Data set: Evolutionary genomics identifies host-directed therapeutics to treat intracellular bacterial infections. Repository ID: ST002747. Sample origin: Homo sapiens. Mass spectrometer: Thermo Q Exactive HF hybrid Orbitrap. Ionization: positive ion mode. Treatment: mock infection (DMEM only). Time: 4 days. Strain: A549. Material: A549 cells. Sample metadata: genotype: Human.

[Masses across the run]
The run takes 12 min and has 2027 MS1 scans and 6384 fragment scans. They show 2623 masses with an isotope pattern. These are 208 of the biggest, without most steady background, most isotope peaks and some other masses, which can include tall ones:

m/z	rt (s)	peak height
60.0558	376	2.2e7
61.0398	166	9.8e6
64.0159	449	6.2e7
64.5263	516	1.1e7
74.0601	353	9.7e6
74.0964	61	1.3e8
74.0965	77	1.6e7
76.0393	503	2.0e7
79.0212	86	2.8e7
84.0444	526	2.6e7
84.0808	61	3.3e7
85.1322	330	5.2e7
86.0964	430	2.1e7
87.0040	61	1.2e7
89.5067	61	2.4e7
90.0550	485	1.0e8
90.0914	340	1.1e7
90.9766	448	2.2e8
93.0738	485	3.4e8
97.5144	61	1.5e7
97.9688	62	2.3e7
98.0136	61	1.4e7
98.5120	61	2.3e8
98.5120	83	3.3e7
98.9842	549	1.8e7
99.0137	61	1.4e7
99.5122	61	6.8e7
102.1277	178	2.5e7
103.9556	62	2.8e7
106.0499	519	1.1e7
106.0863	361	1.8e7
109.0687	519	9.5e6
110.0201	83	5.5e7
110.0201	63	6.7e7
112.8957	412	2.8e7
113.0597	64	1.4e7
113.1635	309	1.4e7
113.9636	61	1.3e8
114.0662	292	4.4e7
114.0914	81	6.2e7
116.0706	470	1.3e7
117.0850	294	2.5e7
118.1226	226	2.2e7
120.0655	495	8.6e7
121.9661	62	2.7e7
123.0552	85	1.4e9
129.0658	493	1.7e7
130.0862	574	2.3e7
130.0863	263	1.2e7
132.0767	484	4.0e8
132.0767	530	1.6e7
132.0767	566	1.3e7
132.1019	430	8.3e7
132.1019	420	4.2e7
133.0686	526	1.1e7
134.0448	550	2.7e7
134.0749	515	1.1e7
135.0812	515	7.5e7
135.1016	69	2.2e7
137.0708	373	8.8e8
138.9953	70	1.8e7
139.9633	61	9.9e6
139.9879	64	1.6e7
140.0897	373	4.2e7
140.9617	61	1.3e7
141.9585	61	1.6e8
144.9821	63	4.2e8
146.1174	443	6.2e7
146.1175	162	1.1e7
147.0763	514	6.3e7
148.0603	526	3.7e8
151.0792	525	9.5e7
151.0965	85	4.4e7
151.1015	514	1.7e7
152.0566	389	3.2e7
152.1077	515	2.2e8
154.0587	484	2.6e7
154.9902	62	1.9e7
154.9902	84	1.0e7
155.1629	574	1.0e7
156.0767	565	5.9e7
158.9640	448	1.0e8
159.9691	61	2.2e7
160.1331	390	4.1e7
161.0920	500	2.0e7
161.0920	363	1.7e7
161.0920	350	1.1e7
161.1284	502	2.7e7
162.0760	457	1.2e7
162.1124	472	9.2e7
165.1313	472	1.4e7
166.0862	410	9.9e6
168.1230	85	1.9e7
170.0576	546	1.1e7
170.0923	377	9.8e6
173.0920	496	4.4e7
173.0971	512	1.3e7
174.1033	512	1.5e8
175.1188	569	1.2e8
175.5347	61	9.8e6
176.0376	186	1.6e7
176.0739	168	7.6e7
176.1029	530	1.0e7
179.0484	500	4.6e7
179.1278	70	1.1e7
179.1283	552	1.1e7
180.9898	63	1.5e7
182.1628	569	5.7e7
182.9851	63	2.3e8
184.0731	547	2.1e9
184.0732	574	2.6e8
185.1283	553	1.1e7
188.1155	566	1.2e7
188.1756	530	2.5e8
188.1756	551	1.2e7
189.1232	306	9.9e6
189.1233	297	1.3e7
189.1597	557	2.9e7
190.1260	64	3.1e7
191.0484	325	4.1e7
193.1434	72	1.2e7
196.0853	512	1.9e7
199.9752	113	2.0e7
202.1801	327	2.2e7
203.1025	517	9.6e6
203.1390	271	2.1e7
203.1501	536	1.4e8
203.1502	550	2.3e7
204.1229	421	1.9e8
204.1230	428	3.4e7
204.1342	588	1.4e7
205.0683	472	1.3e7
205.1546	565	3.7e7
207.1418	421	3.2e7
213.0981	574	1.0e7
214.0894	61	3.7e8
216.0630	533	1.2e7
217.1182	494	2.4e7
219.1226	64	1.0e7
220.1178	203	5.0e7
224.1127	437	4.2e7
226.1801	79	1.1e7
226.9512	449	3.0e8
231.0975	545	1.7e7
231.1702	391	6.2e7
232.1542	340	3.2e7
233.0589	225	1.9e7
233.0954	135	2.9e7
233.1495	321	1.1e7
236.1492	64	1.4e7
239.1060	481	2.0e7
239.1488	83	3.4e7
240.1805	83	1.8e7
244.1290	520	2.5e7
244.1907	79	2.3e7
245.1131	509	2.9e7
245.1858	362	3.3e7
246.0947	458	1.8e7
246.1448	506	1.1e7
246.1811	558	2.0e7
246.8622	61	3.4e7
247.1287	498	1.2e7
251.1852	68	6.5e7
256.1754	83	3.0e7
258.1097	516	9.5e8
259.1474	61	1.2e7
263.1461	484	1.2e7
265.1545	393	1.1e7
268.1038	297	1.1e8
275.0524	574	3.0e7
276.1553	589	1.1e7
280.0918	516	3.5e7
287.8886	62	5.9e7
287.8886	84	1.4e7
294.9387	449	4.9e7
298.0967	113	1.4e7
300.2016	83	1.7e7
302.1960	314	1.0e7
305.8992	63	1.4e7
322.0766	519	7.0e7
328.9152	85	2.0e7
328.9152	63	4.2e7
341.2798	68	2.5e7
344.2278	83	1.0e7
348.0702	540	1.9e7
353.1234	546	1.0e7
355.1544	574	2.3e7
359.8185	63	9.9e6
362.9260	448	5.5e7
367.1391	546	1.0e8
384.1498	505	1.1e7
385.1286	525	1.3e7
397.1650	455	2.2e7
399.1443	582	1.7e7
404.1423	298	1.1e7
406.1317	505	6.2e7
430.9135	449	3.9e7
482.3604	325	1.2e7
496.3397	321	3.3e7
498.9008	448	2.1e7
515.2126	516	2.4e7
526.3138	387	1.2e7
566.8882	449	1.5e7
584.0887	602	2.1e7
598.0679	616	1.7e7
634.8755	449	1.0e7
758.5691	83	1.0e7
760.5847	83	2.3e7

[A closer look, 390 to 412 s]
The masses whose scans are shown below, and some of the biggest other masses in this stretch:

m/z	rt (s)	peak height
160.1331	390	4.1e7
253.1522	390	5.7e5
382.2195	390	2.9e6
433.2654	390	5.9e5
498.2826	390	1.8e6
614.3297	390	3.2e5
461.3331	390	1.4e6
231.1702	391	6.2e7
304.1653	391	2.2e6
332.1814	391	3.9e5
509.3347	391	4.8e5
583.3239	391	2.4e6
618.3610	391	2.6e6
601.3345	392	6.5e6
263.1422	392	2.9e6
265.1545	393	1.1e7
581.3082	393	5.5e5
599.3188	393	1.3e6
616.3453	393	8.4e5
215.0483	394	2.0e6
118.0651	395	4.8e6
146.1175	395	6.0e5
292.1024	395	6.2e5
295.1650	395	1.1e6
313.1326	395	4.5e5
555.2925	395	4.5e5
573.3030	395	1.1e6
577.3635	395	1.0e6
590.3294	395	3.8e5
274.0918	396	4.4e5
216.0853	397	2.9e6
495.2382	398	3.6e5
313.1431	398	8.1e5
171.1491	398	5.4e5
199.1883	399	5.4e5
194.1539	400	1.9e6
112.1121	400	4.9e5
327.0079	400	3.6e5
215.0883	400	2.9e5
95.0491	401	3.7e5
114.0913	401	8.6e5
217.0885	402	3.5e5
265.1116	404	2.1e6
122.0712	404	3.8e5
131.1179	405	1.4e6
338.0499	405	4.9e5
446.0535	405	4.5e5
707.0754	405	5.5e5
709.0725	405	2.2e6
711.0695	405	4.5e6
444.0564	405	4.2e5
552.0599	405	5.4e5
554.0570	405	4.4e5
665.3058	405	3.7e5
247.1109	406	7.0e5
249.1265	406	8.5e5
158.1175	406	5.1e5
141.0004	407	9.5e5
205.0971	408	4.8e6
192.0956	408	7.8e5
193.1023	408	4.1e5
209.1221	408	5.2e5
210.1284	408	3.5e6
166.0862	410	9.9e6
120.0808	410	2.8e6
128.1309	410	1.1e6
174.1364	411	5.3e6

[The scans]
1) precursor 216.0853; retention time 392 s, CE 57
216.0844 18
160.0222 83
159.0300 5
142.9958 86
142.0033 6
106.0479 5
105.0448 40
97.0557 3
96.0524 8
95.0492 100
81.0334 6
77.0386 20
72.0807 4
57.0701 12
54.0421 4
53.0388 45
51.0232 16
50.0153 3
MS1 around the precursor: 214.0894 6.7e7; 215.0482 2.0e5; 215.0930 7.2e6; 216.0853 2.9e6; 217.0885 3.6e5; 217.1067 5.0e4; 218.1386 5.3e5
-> Losses from the precursor: C4H8 to 160.0222. Small ions: 105.0448 C6H5N2+, 95.0492 C6H7O+, 81.0334 C5H5O+, 77.0386 C6H5+, 57.0701 C4H9+, 53.0388 C4H5+, 51.0232 C4H3+.

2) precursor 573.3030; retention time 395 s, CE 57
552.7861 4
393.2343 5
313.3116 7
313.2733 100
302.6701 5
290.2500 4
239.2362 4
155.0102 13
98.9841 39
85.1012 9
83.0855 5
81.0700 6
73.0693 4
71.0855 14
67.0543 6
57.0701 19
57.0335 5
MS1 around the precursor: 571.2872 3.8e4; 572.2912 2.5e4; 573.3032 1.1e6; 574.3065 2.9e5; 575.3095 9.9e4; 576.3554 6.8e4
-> Likely the lipid LPI 16:0 (C25H49O12P, [M+H]+).
Peak formulas, by exact mass: m/z 57.0335 C3H5O+ | m/z 57.0701 C4H9+ | m/z 67.0543 C5H7+ | m/z 71.0855 C5H11+ | m/z 81.0700 C6H9+ | m/z 83.0855 C6H11+ | m/z 85.1012 C6H13+ | m/z 98.9841 H4O4P+ | m/z 155.0102 C3H8O5P+ | m/z 239.2362 C16H31O+ | m/z 313.2733 C19H37O3+

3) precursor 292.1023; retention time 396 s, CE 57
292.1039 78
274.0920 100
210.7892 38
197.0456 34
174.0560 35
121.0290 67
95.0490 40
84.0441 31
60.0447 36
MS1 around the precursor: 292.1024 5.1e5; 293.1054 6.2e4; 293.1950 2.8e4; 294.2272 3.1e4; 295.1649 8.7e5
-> C11H18NO8+; most likely C11H17NO8 as [M+H]+. No structure assigned.
Peak formulas, by exact mass: m/z 60.0447 C2H6NO+ | m/z 84.0441 C4H6NO+ | m/z 95.0490 C6H7O+ | m/z 121.0290 C7H5O2+ | m/z 174.0560 C10H8NO2+ | m/z 274.0920 C11H16NO7+ loss of H2O | m/z 292.1039 C11H18NO8+ (precursor)
Ranked candidates: 5-N-Acetyl-2-deoxy-2,3-didehydro-neuraminic acid, CC(=O)NC1C(O)C=C(C(=O)O)OC1C(O)C(O)CO as [M+H]+ 41% | Aceneuramic acid, CC(=O)NC(C(O)CC(=O)C(=O)O)C(O)C(O)C(O)CO as [M+H-H2O]+ 10% | N-acetylneuraminate, CC(=O)NC1C(O)CC(O)(C(=O)O)OC1C(O)C(O)CO as [M+H-H2O]+ 8% | other 41%

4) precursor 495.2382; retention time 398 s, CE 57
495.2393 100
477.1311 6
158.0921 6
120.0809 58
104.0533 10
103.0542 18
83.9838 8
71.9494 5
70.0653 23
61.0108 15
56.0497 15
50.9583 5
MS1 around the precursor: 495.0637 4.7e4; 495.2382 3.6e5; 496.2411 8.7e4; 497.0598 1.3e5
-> Small ions: 158.0921 C6H12N3O2+, 120.0809 C8H10N+, 103.0542 C8H7+, 70.0653 C4H8N+, 56.0497 C3H6N+. Tentative formulas, best first: C22H35N6O5S+, score 0.13.

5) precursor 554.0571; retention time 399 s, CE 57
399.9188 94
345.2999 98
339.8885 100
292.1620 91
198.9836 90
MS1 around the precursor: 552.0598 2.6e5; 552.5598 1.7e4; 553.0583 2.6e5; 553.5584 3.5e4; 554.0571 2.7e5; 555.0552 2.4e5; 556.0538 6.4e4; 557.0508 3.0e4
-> Reads as inorganic or metal-containing ion.

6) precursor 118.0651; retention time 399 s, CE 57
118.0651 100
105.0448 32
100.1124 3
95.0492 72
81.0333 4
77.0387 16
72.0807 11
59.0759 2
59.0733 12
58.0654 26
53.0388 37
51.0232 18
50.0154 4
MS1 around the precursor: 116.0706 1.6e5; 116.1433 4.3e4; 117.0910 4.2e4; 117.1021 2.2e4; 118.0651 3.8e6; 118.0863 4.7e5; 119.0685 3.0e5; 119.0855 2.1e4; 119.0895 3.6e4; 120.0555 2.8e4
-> Ion formula C8H8N+; adduct and structure open.

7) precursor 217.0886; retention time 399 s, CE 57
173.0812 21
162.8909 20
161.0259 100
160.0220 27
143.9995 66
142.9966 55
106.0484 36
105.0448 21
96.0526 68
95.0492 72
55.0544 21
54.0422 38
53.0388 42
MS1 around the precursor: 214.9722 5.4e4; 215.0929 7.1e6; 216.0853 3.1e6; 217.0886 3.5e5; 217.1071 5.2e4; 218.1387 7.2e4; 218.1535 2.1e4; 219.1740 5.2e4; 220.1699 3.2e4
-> Probably not a sample metabolite as such: magnesium adduct ion, MgC4H16N3O4Na+.

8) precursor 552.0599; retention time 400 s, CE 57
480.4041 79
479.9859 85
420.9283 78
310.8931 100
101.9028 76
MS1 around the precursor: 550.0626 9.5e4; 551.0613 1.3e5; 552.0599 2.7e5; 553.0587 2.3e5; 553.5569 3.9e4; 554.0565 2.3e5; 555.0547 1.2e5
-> Reads as inorganic or metal-containing ion.

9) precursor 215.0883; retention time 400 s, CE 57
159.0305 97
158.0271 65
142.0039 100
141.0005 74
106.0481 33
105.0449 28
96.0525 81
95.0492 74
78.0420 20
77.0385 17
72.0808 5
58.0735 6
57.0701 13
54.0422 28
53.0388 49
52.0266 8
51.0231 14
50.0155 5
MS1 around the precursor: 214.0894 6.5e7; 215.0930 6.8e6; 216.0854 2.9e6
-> Small ions: 77.0385 C6H5+, 57.0701 C4H9+, 53.0388 C4H5+, 51.0231 C4H3+. The spectrum may be mixed.

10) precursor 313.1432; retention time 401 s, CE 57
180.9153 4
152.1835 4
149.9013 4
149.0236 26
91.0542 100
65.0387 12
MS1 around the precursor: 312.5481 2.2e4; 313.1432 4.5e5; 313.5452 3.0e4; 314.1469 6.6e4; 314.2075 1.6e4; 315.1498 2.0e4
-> [M+H]+ of C19H20O4; probably Benzyl butyl phthalate, CCCCOC(=O)c1ccccc1C(=O)OCc1ccccc1 or a near isomer. Class: Benzene and substituted derivatives.
Peak formulas, by exact mass: m/z 65.0387 C5H5+ | m/z 91.0542 C7H7+ | m/z 149.0236 C8H5O3+

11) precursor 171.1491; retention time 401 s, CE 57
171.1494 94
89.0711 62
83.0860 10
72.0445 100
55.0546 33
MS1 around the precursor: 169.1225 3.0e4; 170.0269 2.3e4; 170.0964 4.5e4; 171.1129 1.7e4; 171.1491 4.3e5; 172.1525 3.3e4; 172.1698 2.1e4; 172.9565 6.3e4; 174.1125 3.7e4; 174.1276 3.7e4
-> C9H19N2O+; most likely C9H18N2O as [M+H]+. No structure assigned.
Peak formulas, by exact mass: m/z 55.0546 C4H7+ | m/z 72.0445 C3H6NO+ loss of C6H13N | m/z 83.0860 C6H11+ loss of C3H8N2O | m/z 89.0711 C3H9N2O+ loss of C6H10 | m/z 171.1494 C9H19N2O+ (precursor)
Ranked candidates for C9H18N2O [M+H]+: 3-Cyclohexyl-1,1-dimethylurea, CN(C)C(=O)NC1CCCCC1 28% | other 72%

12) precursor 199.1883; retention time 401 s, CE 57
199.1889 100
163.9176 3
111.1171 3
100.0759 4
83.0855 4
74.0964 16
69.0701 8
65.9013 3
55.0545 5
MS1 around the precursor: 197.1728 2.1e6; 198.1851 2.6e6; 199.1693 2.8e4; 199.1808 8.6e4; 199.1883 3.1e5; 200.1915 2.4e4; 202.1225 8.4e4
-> Small ions: 74.0964 C4H12N+.

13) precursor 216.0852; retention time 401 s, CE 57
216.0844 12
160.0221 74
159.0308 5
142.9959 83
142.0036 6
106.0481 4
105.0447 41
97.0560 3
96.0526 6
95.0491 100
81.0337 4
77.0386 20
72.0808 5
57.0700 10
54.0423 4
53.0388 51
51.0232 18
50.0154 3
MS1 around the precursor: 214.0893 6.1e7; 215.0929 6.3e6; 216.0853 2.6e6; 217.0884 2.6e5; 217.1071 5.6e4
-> Losses from the precursor: C4H8 to 160.0221. Small ions: 105.0447 C6H5N2+, 95.0491 C6H7O+, 77.0386 C6H5+, 72.0808 C4H10N+, 57.0700 C4H9+, 53.0388 C4H5+, 51.0232 C4H3+.

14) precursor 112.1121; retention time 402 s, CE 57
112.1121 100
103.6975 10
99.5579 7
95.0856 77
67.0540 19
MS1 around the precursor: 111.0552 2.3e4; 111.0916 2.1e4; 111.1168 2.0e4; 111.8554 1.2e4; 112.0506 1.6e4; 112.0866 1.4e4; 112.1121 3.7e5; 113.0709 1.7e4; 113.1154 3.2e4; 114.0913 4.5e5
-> Ion formula C7H14N+; adduct and structure open.
Peak formulas, by exact mass: m/z 67.0540 C5H7+ loss of C2H7N | m/z 95.0856 C7H11+ loss of NH3 | m/z 112.1121 C7H14N+ (precursor)

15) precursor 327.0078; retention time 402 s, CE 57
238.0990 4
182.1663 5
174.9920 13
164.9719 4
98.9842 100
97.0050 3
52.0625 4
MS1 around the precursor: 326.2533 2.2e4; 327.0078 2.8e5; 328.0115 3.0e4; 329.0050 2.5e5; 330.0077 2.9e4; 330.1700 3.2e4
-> Best ion formula, uncertain: C9H19Cl3O4P+. Class: Organic phosphoric acids and derivatives.

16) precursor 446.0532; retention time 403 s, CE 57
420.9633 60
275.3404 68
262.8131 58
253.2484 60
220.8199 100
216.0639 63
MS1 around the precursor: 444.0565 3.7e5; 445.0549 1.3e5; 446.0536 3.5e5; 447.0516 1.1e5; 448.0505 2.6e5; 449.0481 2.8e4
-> Best ion formula, uncertain: C20H21BrN3O2S+. This scan alone may not settle the call. Much of the strong signal is not assigned to this ion.

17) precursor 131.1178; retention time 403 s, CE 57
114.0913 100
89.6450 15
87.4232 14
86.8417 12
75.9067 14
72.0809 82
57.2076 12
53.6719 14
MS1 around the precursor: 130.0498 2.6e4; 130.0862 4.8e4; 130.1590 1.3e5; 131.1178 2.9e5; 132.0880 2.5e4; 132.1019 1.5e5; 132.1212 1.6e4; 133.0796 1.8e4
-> C6H15N2O+; most likely C6H14N2O as [M+H]+. No structure assigned.
Peak formulas, by exact mass: m/z 72.0809 C4H10N+ loss of C2H5NO | m/z 114.0913 C6H12NO+ loss of NH3
Ranked candidates for C6H14N2O [M+H]+: N-acetylputrescine, CC(=O)NCCCCN 14% | other 86%

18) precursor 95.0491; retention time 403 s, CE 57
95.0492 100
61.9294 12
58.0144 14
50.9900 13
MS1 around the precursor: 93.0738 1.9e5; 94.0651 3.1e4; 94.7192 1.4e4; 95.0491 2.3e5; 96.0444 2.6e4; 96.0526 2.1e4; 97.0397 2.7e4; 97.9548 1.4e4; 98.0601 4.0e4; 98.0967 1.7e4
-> Ion formula C6H7O+; adduct and structure open. This scan alone may not settle the call.

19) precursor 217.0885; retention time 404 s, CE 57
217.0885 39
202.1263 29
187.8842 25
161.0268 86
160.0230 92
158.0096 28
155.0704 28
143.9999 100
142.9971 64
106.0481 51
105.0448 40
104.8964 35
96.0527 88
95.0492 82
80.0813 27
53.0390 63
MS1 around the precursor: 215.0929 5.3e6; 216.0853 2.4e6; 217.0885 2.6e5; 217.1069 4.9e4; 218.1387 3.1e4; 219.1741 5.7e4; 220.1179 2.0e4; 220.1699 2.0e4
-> Probably not a sample metabolite as such: magnesium adduct ion, MgC4H16N3O4Na+.

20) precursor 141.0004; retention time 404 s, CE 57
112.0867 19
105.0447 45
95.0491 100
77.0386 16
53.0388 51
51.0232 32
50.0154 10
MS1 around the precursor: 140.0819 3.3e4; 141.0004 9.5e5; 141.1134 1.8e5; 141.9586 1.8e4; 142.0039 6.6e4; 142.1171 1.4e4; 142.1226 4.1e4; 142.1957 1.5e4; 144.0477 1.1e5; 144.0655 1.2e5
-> Ion formula C6H5O2S+; adduct and structure open. Much of the strong signal is not assigned to this ion.

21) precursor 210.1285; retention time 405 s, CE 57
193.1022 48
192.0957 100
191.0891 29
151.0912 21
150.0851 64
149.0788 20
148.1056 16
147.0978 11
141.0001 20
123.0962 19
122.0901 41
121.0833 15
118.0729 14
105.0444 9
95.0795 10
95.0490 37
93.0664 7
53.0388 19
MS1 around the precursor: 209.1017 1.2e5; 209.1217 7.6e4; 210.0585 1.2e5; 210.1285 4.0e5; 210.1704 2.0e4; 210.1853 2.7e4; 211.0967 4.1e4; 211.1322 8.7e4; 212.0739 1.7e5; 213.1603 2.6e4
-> Losses from the precursor: NH3 to 193.1022. Small ions: 53.0388 C4H5+.

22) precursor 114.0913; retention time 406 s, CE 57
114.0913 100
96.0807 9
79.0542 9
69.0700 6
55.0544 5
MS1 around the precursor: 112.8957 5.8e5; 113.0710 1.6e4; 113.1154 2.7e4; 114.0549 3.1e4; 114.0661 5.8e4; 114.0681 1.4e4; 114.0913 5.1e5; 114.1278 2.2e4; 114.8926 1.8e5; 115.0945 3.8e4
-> Likely Caprolactam, OC1=NCCCCC1 (C6H11NO, [M+H]+).
Peak formulas, by exact mass: m/z 55.0544 C4H7+ loss of C2H5NO | m/z 69.0700 C5H9+ loss of CH3NO | m/z 79.0542 C6H7+ loss of H2O + NH3 | m/z 96.0807 C6H10N+ loss of H2O | m/z 114.0913 C6H12NO+ (precursor)
Ranked candidates for C6H11NO [M+H]+: Caprolactam, OC1=NCCCCC1 71% | Cyclohexanone oxime, ON=C1CCCCC1 7% | other 22%

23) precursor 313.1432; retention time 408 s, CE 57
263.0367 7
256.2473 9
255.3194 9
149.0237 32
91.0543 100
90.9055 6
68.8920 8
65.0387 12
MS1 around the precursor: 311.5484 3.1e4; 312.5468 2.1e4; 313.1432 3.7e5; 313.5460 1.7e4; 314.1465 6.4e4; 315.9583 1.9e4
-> [M+H]+ of C19H20O4; probably Benzyl butyl phthalate, CCCCOC(=O)c1ccccc1C(=O)OCc1ccccc1 or a near isomer. Class: Benzene and substituted derivatives.
Peak formulas, by exact mass: m/z 65.0387 C5H5+ | m/z 91.0543 C7H7+ | m/z 149.0237 C8H5O3+

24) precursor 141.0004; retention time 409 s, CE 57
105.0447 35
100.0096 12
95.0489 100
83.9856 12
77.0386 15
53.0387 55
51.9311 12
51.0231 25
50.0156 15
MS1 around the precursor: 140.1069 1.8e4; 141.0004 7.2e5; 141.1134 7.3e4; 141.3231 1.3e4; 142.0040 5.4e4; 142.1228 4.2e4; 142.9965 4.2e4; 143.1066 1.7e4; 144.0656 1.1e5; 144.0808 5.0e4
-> Ion formula C6H5O2S+; adduct and structure open. Much of the strong signal is not assigned to this ion.

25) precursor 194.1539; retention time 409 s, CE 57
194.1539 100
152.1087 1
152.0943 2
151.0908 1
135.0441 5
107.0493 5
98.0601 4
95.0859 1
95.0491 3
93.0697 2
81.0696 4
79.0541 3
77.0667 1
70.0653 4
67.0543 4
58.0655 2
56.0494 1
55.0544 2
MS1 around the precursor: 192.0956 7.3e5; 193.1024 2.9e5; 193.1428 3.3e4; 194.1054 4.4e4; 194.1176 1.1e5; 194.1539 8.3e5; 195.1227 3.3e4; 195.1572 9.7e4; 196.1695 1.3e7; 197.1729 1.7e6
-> C12H20NO+; most likely C12H19NO as [M+H]+. No structure assigned.
Peak formulas, by exact mass: m/z 55.0544 C4H7+ | m/z 56.0494 C3H6N+ | m/z 58.0655 C3H8N+ | m/z 67.0543 C5H7+ | m/z 70.0653 C4H8N+ | m/z 79.0541 C6H7+ | m/z 81.0696 C6H9+ | m/z 93.0697 C7H9+ | m/z 95.0491 C6H7O+ loss of C6H13N | m/z 95.0859 C7H11+ loss of C5H9NO | m/z 98.0601 C5H8NO+ loss of C7H12 | m/z 107.0493 C7H7O+ loss of C5H13N | m/z 194.1539 C12H20NO+ (precursor)
Ranked candidates for C12H19NO [M+H]+: 1-azatricyclo[7.3.1.05,13]tridecan-2-one, O=C1CCC2CCCC3CCCN1C32 16% | other 84%

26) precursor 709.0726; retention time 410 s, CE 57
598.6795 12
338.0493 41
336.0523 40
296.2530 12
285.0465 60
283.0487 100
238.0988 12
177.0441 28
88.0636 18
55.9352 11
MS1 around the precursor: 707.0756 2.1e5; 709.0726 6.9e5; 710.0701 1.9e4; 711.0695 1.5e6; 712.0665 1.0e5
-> Tentative formulas, best first: C29H27O17P2+, score 0.32.

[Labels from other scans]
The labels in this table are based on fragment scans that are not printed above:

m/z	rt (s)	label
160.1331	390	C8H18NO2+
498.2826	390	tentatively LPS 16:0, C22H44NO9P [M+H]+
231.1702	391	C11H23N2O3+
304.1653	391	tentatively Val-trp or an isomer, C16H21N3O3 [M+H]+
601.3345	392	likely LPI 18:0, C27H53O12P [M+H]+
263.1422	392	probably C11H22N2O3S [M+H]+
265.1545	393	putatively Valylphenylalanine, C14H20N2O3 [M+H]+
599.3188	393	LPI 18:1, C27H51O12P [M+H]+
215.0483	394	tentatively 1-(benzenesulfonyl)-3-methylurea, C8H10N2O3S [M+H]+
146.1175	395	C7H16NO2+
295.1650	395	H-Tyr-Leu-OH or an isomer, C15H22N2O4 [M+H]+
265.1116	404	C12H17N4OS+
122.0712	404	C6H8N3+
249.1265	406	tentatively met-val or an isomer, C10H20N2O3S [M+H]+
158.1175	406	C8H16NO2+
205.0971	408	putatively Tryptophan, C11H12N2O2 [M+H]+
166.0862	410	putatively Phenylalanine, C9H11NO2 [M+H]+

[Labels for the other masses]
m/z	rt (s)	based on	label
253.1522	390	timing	probably [M+Na]+ of the molecule that gives 231.1702 (C11H22N2O3)
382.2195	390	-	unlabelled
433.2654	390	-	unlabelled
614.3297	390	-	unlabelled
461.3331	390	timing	probably [2M+H]+ of the molecule that gives 231.1702 (C11H22N2O3)
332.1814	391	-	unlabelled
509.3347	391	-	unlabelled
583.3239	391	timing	probably [M+H-H2O]+ of the molecule that gives 601.3345 (likely LPI 18:0)
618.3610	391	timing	probably [M+NH4]+ of the molecule that gives 601.3345 (likely LPI 18:0)
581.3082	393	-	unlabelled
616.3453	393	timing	probably [M+NH4]+ of the molecule that gives 599.3188 (LPI 18:1)
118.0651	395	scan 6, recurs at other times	probably C8H8N+ (perhaps background, or a peak's tail)
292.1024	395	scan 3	probably C11H17NO8 [M+H]+
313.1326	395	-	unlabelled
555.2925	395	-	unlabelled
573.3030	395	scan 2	likely LPI 16:0, C25H49O12P [M+H]+
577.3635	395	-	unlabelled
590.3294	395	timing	probably [M+NH4]+ of the molecule that gives 573.3030 (likely LPI 16:0)
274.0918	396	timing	probably [M+H-H2O]+ of the molecule that gives 292.1024 (C11H17NO8)
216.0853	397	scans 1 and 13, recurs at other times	unlabelled (perhaps background, or a peak's tail)
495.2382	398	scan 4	unlabelled
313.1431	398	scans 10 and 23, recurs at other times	likely Benzyl butyl phthalate or an isomer, C19H20O4 [M+H]+, usually a lab contaminant (perhaps background, or a peak's tail)
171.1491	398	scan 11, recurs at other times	probably C9H18N2O [M+H]+ (perhaps background, or a peak's tail)
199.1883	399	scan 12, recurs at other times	unlabelled (perhaps background, or a peak's tail)
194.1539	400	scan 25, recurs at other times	probably C12H19NO [M+H]+ (perhaps background, or a peak's tail)
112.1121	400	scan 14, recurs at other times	C7H14N+ (perhaps background, or a peak's tail)
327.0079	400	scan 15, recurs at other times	tentatively C9H19Cl3O4P+ (perhaps background, or a peak's tail)
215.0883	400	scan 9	unlabelled
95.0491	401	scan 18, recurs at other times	probably C6H7O+ (perhaps background, or a peak's tail)
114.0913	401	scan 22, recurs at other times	likely Caprolactam, C6H11NO [M+H]+, usually a lab contaminant (perhaps background, or a peak's tail)
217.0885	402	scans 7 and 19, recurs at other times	probably a magnesium adduct ion (perhaps background, or a peak's tail)
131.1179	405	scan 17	probably C6H14N2O [M+H]+
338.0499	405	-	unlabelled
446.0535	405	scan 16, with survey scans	probably an isotope peak of 444.0564, and not the ion that its scan alone suggests
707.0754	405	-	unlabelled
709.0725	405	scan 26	unlabelled
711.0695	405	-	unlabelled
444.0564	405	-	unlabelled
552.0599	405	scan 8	probably an inorganic or metal-containing ion
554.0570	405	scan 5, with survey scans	probably an isotope peak of 552.0599
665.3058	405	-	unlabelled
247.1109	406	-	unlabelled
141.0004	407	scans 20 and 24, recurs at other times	probably C6H5O2S+ (the spectrum may be mixed) (perhaps background, or a peak's tail)
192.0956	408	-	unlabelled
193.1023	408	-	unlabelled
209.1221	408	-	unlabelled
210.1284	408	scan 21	unlabelled
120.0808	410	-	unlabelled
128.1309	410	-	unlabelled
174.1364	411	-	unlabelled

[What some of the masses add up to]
- At 391 s, 3 masses probably come from one molecule, C11H22N2O3: 231.1702 [M+H]+, 253.1522 [M+Na]+ and 461.3331 [2M+H]+.
- At 392 s, 3 masses probably come from one molecule, likely LPI 18:0 (C27H53O12P): 601.3345 [M+H]+, 618.3610 [M+NH4]+ and 583.3239 [M+H-H2O]+.
- At 393 s, 2 masses probably come from one molecule, LPI 18:1 (C27H51O12P): 599.3188 [M+H]+ and 616.3453 [M+NH4]+.
- At 395 s, 2 masses probably come from one molecule, likely LPI 16:0 (C25H49O12P): 573.3030 [M+H]+ and 590.3294 [M+NH4]+.
- At 395 s, 2 masses probably come from one molecule, C11H17NO8: 292.1024 [M+H]+ and 274.0918 [M+H-H2O]+.